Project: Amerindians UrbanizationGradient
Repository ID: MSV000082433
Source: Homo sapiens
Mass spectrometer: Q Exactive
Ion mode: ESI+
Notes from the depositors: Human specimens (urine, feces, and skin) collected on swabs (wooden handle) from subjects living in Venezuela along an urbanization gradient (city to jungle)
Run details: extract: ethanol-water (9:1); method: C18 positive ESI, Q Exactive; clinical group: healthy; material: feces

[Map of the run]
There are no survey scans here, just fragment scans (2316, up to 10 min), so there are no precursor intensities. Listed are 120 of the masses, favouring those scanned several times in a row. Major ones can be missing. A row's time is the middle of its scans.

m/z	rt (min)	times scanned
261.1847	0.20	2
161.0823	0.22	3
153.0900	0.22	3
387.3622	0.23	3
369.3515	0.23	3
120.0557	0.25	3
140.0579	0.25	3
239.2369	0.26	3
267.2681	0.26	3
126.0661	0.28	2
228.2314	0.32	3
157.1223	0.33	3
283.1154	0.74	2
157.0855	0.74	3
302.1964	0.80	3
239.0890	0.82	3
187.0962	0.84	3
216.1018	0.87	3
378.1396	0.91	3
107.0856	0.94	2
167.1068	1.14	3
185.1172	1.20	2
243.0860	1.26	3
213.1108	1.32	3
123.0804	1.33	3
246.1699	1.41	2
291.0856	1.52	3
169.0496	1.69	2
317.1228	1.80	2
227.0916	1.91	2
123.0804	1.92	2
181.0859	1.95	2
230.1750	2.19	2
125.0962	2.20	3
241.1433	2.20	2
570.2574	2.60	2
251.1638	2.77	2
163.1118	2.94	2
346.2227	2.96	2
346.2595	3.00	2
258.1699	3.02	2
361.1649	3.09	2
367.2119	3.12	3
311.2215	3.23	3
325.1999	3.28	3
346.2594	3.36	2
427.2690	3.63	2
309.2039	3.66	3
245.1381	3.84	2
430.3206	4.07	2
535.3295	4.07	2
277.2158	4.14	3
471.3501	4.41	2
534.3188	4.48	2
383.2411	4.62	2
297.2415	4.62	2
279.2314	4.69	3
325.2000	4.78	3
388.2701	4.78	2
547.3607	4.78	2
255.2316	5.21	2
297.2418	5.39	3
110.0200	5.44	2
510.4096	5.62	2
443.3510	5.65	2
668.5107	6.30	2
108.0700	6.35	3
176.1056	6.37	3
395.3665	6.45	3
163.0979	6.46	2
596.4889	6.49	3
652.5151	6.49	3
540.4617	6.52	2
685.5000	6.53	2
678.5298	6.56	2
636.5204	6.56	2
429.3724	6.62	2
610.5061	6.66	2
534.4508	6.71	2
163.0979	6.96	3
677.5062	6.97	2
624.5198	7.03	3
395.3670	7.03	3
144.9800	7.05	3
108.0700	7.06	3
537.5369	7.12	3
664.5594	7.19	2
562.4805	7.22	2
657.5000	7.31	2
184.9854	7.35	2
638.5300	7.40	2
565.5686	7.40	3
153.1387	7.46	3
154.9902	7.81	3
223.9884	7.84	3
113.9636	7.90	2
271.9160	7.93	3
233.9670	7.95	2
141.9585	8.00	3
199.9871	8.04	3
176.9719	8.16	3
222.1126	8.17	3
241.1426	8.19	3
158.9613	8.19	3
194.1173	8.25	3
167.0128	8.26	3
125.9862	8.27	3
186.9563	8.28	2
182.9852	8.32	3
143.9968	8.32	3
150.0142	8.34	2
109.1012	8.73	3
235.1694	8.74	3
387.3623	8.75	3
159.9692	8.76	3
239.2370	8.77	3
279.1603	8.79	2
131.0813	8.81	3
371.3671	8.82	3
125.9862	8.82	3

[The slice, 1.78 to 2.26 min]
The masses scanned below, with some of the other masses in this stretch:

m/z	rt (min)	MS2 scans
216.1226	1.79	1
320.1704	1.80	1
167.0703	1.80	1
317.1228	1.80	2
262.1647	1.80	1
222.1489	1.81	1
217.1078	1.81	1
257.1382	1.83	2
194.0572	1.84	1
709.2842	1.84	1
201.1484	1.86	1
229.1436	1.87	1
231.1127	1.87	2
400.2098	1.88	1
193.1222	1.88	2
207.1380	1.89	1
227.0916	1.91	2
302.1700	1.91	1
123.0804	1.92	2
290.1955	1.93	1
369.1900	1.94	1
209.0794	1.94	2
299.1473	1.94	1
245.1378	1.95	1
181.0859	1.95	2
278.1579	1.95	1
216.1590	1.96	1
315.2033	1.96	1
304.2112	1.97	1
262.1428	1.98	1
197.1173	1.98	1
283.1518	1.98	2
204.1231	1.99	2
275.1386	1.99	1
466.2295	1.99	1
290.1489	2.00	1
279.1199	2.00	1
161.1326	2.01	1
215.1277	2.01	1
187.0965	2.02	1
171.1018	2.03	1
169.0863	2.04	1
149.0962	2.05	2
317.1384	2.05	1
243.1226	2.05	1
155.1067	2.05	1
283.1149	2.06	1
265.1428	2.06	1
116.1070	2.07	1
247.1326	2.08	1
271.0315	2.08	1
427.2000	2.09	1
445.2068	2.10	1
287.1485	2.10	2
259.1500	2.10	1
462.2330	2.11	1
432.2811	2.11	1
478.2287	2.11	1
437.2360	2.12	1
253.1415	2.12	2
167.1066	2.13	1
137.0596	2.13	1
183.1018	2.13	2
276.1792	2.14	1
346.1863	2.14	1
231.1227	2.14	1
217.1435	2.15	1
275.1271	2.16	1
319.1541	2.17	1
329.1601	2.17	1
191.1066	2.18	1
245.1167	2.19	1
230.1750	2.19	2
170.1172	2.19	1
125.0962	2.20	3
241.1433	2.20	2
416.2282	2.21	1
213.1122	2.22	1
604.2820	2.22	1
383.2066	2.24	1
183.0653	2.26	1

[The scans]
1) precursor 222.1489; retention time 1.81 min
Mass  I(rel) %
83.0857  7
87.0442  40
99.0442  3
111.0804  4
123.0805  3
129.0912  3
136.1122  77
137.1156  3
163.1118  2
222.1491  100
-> Ion formula C13H20NO2+; adduct and structure open. (p = 1.00).
Peak assignments:
  83.0857 = C6H11+ loss of C7H9NO2
  87.0442 = C4H7O2+ loss of C9H13N
  111.0804 = C7H11O+ loss of C6H9NO
  136.1122 = C9H14N+ loss of C4H6O2
  222.1491 = C13H20NO2+ (precursor)

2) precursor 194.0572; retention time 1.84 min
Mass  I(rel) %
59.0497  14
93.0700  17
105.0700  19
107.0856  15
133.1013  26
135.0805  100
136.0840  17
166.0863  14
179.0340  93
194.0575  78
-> Likely calcium adduct ion: CaC5H13N3ONa+. (p = 0.57)

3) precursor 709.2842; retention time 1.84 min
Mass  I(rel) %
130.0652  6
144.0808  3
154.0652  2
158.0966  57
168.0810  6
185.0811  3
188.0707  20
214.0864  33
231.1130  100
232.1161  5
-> Formula only (level 4): C30H45NO15S, [M+NH4]+.
Peak assignments:
  130.0652 = C9H8N+
  158.0966 = C11H12N+
  168.0810 = C12H10N+
  188.0707 = C11H10NO2+
  214.0864 = C13H12NO2+
  231.1130 = C13H15N2O2+

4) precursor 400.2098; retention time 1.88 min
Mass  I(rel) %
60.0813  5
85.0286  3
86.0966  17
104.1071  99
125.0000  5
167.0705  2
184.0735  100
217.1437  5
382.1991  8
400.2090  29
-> Tentatively the lipid LPC 8:0;O (C16H34NO8P, [M+H]+). (p = 0.62).
Peak assignments:
  60.0813 = C3H10N+
  86.0966 = C5H12N+
  104.1071 = C5H14NO+
  125.0000 = C2H6O4P+
  184.0735 = C5H15NO4P+
  217.1437 = C11H21O4+ loss of C5H14NO4P
  382.1991 = C16H33NO7P+ loss of H2O
  400.2090 = C16H35NO8P+ (precursor)

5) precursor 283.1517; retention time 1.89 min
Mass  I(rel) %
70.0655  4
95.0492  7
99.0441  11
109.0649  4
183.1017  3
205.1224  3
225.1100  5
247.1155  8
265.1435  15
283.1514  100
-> Small ions: 70.0655 C4H8N+. Often a marker: 70.0655 (proline immonium); isomers are possible.

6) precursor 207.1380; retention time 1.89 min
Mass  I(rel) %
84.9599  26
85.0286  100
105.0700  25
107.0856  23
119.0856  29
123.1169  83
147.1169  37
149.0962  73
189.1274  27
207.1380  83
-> Likely formula C13H18O2 ([M+H]+, ion C13H19O2+). (p = 0.87).
Peak assignments:
  85.0286 = C4H5O2+ loss of C9H14
  105.0700 = C8H9+ loss of C5H10O2
  107.0856 = C8H11+ loss of C5H8O2
  119.0856 = C9H11+ loss of C4H8O2
  123.1169 = C9H15+ loss of C4H4O2
  149.0962 = C10H13O+ loss of C3H6O
  189.1274 = C13H17O+ loss of H2O
  207.1380 = C13H19O2+ (precursor)

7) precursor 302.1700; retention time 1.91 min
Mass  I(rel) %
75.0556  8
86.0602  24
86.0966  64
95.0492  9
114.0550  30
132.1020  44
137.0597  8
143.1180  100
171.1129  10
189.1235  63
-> Likely formula C13H23N3O5 ([M+H]+, ion C13H24N3O5+). (p = 0.73).
Peak assignments:
  75.0556 = C2H7N2O+
  86.0602 = C4H8NO+
  86.0966 = C5H12N+
  95.0492 = C6H7O+
  114.0550 = C5H8NO2+ loss of C8H16N2O3
  132.1020 = C6H14NO2+ loss of C7H10N2O3
  137.0597 = C8H9O2+ loss of C5H15N3O3
  143.1180 = C7H15N2O+ loss of C6H9NO4
  171.1129 = C8H15N2O2+ loss of C5H9NO3
  189.1235 = C8H17N2O3+ loss of C5H7NO2

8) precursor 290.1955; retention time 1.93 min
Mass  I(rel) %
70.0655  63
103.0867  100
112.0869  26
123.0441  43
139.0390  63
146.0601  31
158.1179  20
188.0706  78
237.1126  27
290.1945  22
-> Best ion formula, uncertain: C14H28NO5+. A better scan would help confirm this. (p = 0.75).
Peak assignments:
  70.0655 = C4H8N+
  123.0441 = C7H7O2+
  139.0390 = C7H7O3+
  146.0601 = C9H8NO+
  158.1179 = C8H16NO2+ loss of C6H12O3
  290.1945 = C14H28NO5+ (precursor)

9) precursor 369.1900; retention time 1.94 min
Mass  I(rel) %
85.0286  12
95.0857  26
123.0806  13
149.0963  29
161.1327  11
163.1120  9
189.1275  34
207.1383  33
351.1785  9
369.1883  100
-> Neutral losses: H2O to 351.1785, C6H10O5 to 207.1383, C6H12O6 to 189.1275. Small ions: 163.1120 C11H15O+, 161.1327 C12H17+, 149.0963 C10H13O+, 95.0857 C7H11+, 85.0286 C4H5O2+.

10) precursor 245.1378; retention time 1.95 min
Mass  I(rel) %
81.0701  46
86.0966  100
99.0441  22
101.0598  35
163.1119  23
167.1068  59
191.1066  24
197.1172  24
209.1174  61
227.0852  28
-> Neutral losses: 2 H2O to 209.1174, 3 H2O to 191.1066. Small ions: 86.0966 C5H12N+, 81.0701 C6H9+. Often a marker: 86.0966 (leucine or isoleucine immonium); isomers are possible.

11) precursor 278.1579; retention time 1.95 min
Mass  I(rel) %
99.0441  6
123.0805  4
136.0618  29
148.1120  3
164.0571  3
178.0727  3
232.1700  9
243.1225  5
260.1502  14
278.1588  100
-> Small ions: 148.1120 C10H14N+.

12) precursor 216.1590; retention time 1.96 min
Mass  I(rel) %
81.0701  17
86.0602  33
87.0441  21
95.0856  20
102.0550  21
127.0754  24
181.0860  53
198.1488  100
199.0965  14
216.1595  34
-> Likely formula C11H21NO3 ([M+H]+, ion C11H22NO3+). (p = 0.89).
Peak assignments:
  81.0701 = C6H9+ loss of C5H13NO3
  86.0602 = C4H8NO+ loss of C7H14O2
  87.0441 = C4H7O2+ loss of C7H15NO
  95.0856 = C7H11+ loss of C4H11NO3
  102.0550 = C4H8NO2+ loss of C7H14O
  127.0754 = C7H11O2+ loss of C4H11NO
  198.1488 = C11H20NO2+ loss of H2O
  216.1595 = C11H22NO3+ (precursor)

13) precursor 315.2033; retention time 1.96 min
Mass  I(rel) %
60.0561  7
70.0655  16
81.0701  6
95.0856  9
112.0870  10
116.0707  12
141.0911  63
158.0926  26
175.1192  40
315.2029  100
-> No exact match. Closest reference: a known compound, CCCC=CC(=O)NC(CCCNC(=N)N)C(=O)O ([M+H]+ 271.1765), shifted by +44.0262 (+C2H4O). 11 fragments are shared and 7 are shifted. Ion C14H27N4O4+, neutral C14H26N4O4. The link is tentative.
Peak assignments:
  70.0655 = C4H8N+
  112.0870 = C5H10N3+
  116.0707 = C5H10NO2+ loss of C9H17N3O2
  141.0911 = C8H13O2+ loss of C6H14N4O2
  158.0926 = C6H12N3O2+ loss of C8H15NO2
  175.1192 = C6H15N4O2+ loss of C8H12O2
  315.2029 = C14H27N4O4+ (precursor)

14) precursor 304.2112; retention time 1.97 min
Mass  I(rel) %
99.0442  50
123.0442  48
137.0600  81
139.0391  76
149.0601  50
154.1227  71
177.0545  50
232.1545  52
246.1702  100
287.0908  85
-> Tentatively the lipid CAR 8:0;O (C15H29NO5, [M+H]+). A better scan would help confirm this. (p = 0.62).
Peak assignments:
  99.0442 = C5H7O2+
  123.0442 = C7H7O2+
  137.0600 = C8H9O2+
  139.0391 = C7H7O3+
  149.0601 = C9H9O2+
  154.1227 = C9H16NO+ loss of C6H14O4
  232.1545 = C11H22NO4+ loss of C4H8O
  246.1702 = C12H24NO4+ loss of C3H6O

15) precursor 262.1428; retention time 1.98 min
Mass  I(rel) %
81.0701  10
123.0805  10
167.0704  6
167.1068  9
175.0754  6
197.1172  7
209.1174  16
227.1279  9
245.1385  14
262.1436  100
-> Best ion formula, uncertain: C15H20NO3+. (p = 0.72).
Peak assignments:
  81.0701 = C6H9+ loss of C9H11NO3
  167.0704 = C9H11O3+ loss of C6H9N
  167.1068 = C10H15O2+ loss of C5H5NO
  175.0754 = C11H11O2+ loss of C4H9NO
  197.1172 = C11H17O3+ loss of C4H3N
  209.1174 = C12H17O3+ loss of C3H3N
  262.1436 = C15H20NO3+ (precursor)

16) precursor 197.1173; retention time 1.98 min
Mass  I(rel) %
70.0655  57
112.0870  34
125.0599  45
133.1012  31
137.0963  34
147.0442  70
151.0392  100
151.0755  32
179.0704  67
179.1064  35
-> Neutral losses: H2O to 179.1064, C2H6O to 151.0755, C2H4O2 to 137.0963. Small ions: 137.0963 C9H13O+, 125.0599 C7H9O2+.

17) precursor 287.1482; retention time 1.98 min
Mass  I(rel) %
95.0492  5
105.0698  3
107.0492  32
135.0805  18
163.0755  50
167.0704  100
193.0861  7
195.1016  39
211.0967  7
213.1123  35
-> Likely formula C14H22O6 ([M+H]+, ion C14H23O6+). (p = 0.86).
Peak assignments:
  95.0492 = C6H7O+ loss of C8H16O5
  107.0492 = C7H7O+ loss of C7H16O5
  135.0805 = C9H11O+ loss of C5H12O5
  167.0704 = C9H11O3+ loss of C5H12O3
  193.0861 = C11H13O3+
  195.1016 = C11H15O3+ loss of C3H8O3
  211.0967 = C11H15O4+ loss of C3H8O2
  213.1123 = C11H17O4+ loss of C3H6O2
Structure candidates for C14H22O6 [M+H]+, most likely first:
  COc1cc(CCCO)cc(OC)c1OC(CO)CO: 0.14
  not listed: 0.86

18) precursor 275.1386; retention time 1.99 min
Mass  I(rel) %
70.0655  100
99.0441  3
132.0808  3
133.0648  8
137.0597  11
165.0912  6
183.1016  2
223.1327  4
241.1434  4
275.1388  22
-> Likely formula C15H18N2O3 ([M+H]+, ion C15H19N2O3+). (p = 0.88). Class: Carboxylic acids and derivatives. A better scan would help confirm this.
Peak assignments:
  70.0655 = C4H8N+
  133.0648 = C9H9O+ loss of C6H10N2O2
  137.0597 = C8H9O2+ loss of C7H10N2O
  165.0912 = C10H13O2+ loss of C5H6N2O
  275.1388 = C15H19N2O3+ (precursor)
Structure candidates for C15H18N2O3 [M+H]+, most likely first:
  O=C(O)C1Cc2ccccc2CN1C(=O)C1CCCN1: 0.26
  O=C(NC1(C(=O)O)Cc2ccccc2C1)C1CCCN1 (in silico): 0.04
  O=C(O)C1c2ccccc2CCN1C(=O)C1CCCN1: 0.03
  not listed: 0.67

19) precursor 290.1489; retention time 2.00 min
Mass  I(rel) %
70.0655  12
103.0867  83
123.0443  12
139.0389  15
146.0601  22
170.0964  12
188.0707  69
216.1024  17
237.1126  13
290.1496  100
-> Likely formula C15H19N3O3 ([M+H]+, ion C15H20N3O3+). (p = 0.87).
Peak assignments:
  70.0655 = C4H8N+
  103.0867 = C4H11N2O+ loss of C11H9NO2
  123.0443 = C7H7O2+ loss of C8H13N3O
  139.0389 = C7H7O3+ loss of C8H13N3
  146.0601 = C9H8NO+ loss of C6H12N2O2
  170.0964 = C12H12N+ loss of C3H8N2O3
  188.0707 = C11H10NO2+ loss of C4H10N2O
  216.1024 = C13H14NO2+ loss of C2H6N2O
  290.1496 = C15H20N3O3+ (precursor)

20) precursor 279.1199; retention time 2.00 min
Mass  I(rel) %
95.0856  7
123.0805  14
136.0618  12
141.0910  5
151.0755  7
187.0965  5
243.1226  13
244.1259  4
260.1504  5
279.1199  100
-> Likely formula C13H20O5 ([M+Na]+, ion C13H20NaO5+). (p = 0.90).
Peak assignments:
  95.0856 = C7H11+ loss of C6H9NaO5
  141.0910 = C8H13O2+ loss of C5H7NaO3
  151.0755 = C9H11O2+ loss of C4H9NaO3
  187.0965 = C9H15O4+ loss of C4H5NaO
  243.1226 = C12H19O5+ loss of CHNa
  279.1199 = C13H20NaO5+ (precursor)

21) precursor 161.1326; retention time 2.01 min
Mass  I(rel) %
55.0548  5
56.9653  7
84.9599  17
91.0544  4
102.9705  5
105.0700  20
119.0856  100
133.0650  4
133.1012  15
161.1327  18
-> Ion formula C12H17+; adduct and structure open. A better scan would help confirm this. (p = 0.96).
Peak assignments:
  55.0548 = C4H7+ loss of C8H10
  91.0544 = C7H7+ loss of C5H10
  105.0700 = C8H9+ loss of C4H8
  119.0856 = C9H11+ loss of C3H6
  161.1327 = C12H17+ (precursor)

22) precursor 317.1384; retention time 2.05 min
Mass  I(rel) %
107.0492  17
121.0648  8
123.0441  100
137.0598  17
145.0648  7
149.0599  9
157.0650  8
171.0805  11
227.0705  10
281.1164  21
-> Ion formula C18H21O5+; adduct and structure open. (p = 0.99).
Peak assignments:
  107.0492 = C7H7O+
  121.0648 = C8H9O+ loss of C10H12O4
  123.0441 = C7H7O2+ loss of C11H14O3
  137.0598 = C8H9O2+ loss of C10H12O3
  145.0648 = C10H9O+ loss of C8H12O4
  149.0599 = C9H9O2+ loss of C9H12O3
  157.0650 = C11H9O+ loss of C7H12O4
  171.0805 = C12H11O+ loss of C6H10O4
  227.0705 = C14H11O3+ loss of C4H10O2
  281.1164 = C18H17O3+ loss of 2 H2O

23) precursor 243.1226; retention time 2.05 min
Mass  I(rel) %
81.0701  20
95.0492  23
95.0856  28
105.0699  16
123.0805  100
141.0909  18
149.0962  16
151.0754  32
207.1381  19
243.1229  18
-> Likely formula C12H18O5 ([M+H]+, ion C12H19O5+). (p = 0.86).
Peak assignments:
  81.0701 = C6H9+ loss of C6H10O5
  95.0492 = C6H7O+ loss of C6H12O4
  95.0856 = C7H11+ loss of C5H8O5
  105.0699 = C8H9+ loss of C4H10O5
  141.0909 = C8H13O2+ loss of C4H6O3
  149.0962 = C10H13O+ loss of C2H6O4
  151.0754 = C9H11O2+ loss of C3H8O3
  243.1229 = C12H19O5+ (precursor)

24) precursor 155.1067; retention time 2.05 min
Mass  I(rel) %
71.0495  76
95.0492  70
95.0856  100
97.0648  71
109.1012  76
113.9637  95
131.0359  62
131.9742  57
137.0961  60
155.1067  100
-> Neutral losses: H2O to 137.0961, CH2O2 to 109.1012, C2H4O2 to 95.0856. Small ions: 109.1012 C8H13+, 95.0856 C7H11+, 71.0495 C4H7O+.

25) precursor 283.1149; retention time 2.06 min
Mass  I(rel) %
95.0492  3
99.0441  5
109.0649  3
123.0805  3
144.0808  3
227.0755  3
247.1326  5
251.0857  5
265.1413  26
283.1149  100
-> Ion formula C12H20NaO6+; adduct and structure open. Another ion of the same compound would help confirm this.

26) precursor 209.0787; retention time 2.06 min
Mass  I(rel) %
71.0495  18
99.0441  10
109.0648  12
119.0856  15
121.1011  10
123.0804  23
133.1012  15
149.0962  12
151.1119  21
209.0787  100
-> Small ions: 71.0495 C4H7O+.

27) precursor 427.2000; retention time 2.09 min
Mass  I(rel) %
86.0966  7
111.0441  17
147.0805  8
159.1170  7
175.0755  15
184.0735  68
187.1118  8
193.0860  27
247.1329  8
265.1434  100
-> Likely calcium adduct ion: CaC18H33N3O6+. (p = 0.51)

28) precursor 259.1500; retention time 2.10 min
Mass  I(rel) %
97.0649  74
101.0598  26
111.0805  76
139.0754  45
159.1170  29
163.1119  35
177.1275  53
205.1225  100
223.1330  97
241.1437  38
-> Small ions: 159.1170 C12H15+.

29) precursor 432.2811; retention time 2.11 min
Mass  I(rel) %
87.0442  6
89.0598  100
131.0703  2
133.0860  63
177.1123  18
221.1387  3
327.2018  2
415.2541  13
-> Likely Nonaethylene glycol, OCCOCCOCCOCCOCCOCCOCCOCCOCCO (C18H38O10, [M+NH4]+). (p = 0.88). Class: Organooxygen compounds.
Peak assignments:
  87.0442 = C4H7O2+
  89.0598 = C4H9O2+ (*CCOCCO)
  177.1123 = C8H17O4+ (*CCOCCOCCOCCO)
  415.2541 = C18H39O10+ loss of NH3
Structure candidates for C18H38O10 [M+NH4]+, most likely first:
  Nonaethylene glycol, OCCOCCOCCOCCOCCOCCOCCOCCOCCO: 0.88
  not listed: 0.12

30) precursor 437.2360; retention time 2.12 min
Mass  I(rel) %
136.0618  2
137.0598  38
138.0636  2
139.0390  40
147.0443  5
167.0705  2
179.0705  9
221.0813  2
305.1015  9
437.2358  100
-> Appears at about the same time as scan 29, and together they fit one molecule, C18H38O10, as [M+NH4]+ there and [M+Na]+ here. Likely Nonaethylene glycol, OCCOCCOCCOCCOCCOCCOCCOCCOCCO (C18H38O10, [M+Na]+). (p = 0.82). Class: Organooxygen compounds. Another ion of the same compound would help confirm this.
Peak assignments:
  137.0598 = C8H9O2+
  139.0390 = C7H7O3+
  147.0443 = C9H7O2+
  167.0705 = C9H11O3+
  179.0705 = C10H11O3+
  221.0813 = C12H13O4+
  437.2358 = C18H38NaO10+ (precursor)

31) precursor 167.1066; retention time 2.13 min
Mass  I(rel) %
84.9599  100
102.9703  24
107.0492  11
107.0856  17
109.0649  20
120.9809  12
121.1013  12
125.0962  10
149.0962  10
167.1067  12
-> Likely formula C10H14O2 ([M+H]+, ion C10H15O2+). Some main peaks are unassigned, so the spectrum may be mixed.

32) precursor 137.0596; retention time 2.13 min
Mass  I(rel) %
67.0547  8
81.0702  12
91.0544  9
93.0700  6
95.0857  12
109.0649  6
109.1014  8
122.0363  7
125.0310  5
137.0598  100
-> Ion formula C8H9O2+; adduct and structure open. May be an in-source fragment. (p = 1.00).
Peak assignments:
  67.0547 = C5H7+ loss of C3H2O2
  81.0702 = C6H9+ loss of C2O2
  91.0544 = C7H7+ loss of CH2O2
  93.0700 = C7H9+ loss of CO2
  109.0649 = C7H9O+ loss of CO
  122.0363 = C7H6O2+•
  137.0598 = C8H9O2+ (precursor)

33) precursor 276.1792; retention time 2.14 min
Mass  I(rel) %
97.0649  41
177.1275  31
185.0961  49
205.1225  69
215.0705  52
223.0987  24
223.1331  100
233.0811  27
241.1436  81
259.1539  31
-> Best ion formula, uncertain: C13H26NO5+. (p = 0.53).
Peak assignments:
  97.0649 = C6H9O+ loss of C7H17NO4
  177.1275 = C12H17O+
  205.1225 = C13H17O2+
  223.1331 = C13H19O3+ loss of 2 H2O + NH3
  241.1436 = C13H21O4+ loss of H2O + NH3
  259.1539 = C13H23O5+ loss of NH3

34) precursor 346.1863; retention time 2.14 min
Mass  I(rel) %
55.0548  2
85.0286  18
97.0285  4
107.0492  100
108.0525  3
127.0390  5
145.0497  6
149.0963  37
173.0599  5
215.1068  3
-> Likely Rhododendrin, CC(CCc1ccc(O)cc1)OC1OC(CO)C(O)C(O)C1O or a close isomer (C16H24O7, [M+NH4]+). (p = 0.70).
Peak assignments:
  85.0286 = C4H5O2+
  97.0285 = C5H5O2+
  107.0492 = C7H7O+
  127.0390 = C6H7O3+
  145.0497 = C6H9O4+
  149.0963 = C10H13O+ loss of C6H15NO6
  173.0599 = C11H9O2+

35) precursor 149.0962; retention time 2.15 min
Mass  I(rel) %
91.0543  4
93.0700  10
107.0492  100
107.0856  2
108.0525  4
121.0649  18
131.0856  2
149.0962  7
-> Elutes with scan 31, and together they fit one molecule, C10H14O2, as [M+H]+ there and [M+H-H2O]+ here. That would make the ion C10H13O+.
Peak assignments:
  93.0700 = C7H9+ loss of C3H4O
  107.0492 = C7H7O+ loss of C3H6
  121.0649 = C8H9O+ loss of C2H4
  149.0962 = C10H13O+ (precursor)

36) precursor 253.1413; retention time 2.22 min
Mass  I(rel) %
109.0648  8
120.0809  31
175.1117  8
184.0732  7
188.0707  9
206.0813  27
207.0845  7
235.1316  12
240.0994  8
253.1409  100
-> Neutral losses: H2O to 235.1316. Small ions: 120.0809 C8H10N+. Often a marker: 120.0809 (phenylalanine immonium); isomers are possible.

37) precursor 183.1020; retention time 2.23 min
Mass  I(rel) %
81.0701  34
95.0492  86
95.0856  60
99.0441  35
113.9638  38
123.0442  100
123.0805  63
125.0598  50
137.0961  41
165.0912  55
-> Ion formula C10H15O3+; adduct and structure open. (p = 1.00).
Peak assignments:
  81.0701 = C6H9+ loss of C4H6O3
  95.0492 = C6H7O+ loss of C4H8O2
  95.0856 = C7H11+ loss of C3H4O3
  99.0441 = C5H7O2+ loss of C5H8O
  123.0442 = C7H7O2+ loss of C3H8O
  125.0598 = C7H9O2+ loss of C3H6O
  137.0961 = C9H13O+ loss of CH2O2
  165.0912 = C10H13O2+ loss of H2O

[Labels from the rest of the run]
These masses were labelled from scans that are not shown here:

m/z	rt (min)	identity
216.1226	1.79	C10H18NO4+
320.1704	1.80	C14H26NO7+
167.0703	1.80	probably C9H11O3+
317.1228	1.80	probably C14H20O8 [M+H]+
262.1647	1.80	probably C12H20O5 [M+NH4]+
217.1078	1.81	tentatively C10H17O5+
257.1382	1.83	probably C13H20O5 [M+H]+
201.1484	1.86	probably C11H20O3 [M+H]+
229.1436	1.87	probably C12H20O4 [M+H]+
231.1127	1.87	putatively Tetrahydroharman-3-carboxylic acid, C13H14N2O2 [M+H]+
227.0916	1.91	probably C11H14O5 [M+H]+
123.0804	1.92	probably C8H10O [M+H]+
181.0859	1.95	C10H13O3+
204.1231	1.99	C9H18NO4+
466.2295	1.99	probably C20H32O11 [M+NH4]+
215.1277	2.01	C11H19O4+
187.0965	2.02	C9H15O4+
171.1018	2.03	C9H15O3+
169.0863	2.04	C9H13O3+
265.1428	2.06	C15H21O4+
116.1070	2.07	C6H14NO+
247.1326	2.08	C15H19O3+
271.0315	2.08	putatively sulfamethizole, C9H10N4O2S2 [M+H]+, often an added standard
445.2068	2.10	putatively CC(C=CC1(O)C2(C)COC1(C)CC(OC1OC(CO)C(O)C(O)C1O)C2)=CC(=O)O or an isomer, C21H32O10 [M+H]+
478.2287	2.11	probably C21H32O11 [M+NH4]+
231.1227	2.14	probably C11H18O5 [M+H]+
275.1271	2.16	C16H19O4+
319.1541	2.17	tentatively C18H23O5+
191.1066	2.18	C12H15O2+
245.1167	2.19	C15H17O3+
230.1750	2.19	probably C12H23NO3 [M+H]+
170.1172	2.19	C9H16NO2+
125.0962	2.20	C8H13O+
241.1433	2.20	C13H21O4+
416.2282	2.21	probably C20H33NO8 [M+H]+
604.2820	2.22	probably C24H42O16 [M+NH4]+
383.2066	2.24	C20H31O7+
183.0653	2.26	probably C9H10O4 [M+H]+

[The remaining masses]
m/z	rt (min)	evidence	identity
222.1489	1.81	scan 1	C13H20NO2+
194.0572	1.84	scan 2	probably a calcium adduct ion
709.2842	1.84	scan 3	probably C30H45NO15S [M+NH4]+
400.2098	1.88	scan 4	tentatively LPC 8:0;O, C16H34NO8P [M+H]+
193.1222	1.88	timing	probably [M+H-2H2O]+ of the molecule that gives 229.1436 (C12H20O4)
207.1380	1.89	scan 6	probably C13H18O2 [M+H]+
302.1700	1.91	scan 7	probably C13H23N3O5 [M+H]+
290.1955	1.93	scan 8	tentatively C14H28NO5+
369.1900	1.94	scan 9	unknown
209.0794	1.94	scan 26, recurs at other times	unknown (perhaps background, or a peak's tail)
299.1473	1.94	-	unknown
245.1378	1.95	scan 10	unknown
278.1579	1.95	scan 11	unknown
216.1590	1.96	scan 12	probably C11H21NO3 [M+H]+
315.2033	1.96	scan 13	probably C14H26N4O4 [M+H]+
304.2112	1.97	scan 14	tentatively CAR 8:0;O, C15H29NO5 [M+H]+
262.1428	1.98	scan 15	tentatively C15H20NO3+
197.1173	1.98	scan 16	unknown
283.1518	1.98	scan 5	unknown
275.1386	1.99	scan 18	probably C15H18N2O3 [M+H]+
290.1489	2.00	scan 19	probably C15H19N3O3 [M+H]+
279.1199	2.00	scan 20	probably C13H20O5 [M+Na]+
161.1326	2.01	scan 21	probably C12H17+
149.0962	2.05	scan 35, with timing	probably [M+H-H2O]+ of the molecule that gives 167.1066 (C10H14O2)
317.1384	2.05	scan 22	C18H21O5+
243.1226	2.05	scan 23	probably C12H18O5 [M+H]+
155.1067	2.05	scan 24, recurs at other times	unknown (perhaps background, or a peak's tail)
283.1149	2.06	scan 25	probably C12H20NaO6+
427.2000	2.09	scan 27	probably a calcium adduct ion
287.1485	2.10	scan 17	probably C14H22O6 [M+H]+
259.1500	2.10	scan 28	unknown
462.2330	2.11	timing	probably [M+NH4]+ of the molecule that gives 445.2068 (C21H32O10)
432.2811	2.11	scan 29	likely Nonaethylene glycol, C18H38O10 [M+NH4]+, usually a lab contaminant
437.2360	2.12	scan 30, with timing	probably [M+Na]+ of the molecule that gives 432.2811 (likely Nonaethylene glycol), usually a lab contaminant
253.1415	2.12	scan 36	unknown
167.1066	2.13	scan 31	probably C10H14O2 [M+H]+ (the spectrum may be mixed)
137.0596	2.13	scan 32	C8H9O2+
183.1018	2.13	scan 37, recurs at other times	C10H15O3+ (perhaps background, or a peak's tail)
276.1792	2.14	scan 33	tentatively C13H26NO5+
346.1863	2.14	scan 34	likely Rhododendrin or an isomer, C16H24O7 [M+NH4]+
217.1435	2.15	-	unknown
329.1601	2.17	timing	probably [M+H]+ of the molecule that gives 346.1863 (likely Rhododendrin or an isomer)
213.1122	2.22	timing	probably [M+H-H2O]+ of the molecule that gives 231.1227 (C11H18O5)

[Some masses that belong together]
- At 1.87 min, 2 masses probably come from one molecule, C12H20O4: 229.1436 [M+H]+ and 193.1222 [M+H-2H2O]+.
- At 2.10 min, 2 masses probably come from one molecule, putatively CC(C=CC1(O)C2(C)COC1(C)CC(OC1OC(CO)C(O)C(O)C1O)C2)=CC(=O)O or an isomer (C21H32O10): 445.2068 [M+H]+ and 462.2330 [M+NH4]+.
- At 2.11 min, 2 masses probably come from one molecule, likely Nonaethylene glycol (C18H38O10), usually a lab contaminant: 432.2811 [M+NH4]+ and 437.2360 [M+Na]+.
- At 2.13 min, 2 masses probably come from one molecule, C10H14O2: 167.1066 [M+H]+ and 149.0962 [M+H-H2O]+.
- At 2.14 min, 2 masses probably come from one molecule, likely Rhododendrin or an isomer (C16H24O7): 346.1863 [M+NH4]+ and 329.1601 [M+H]+.
- At 2.14 min, 2 masses probably come from one molecule, C11H18O5: 231.1227 [M+H]+ and 213.1122 [M+H-H2O]+.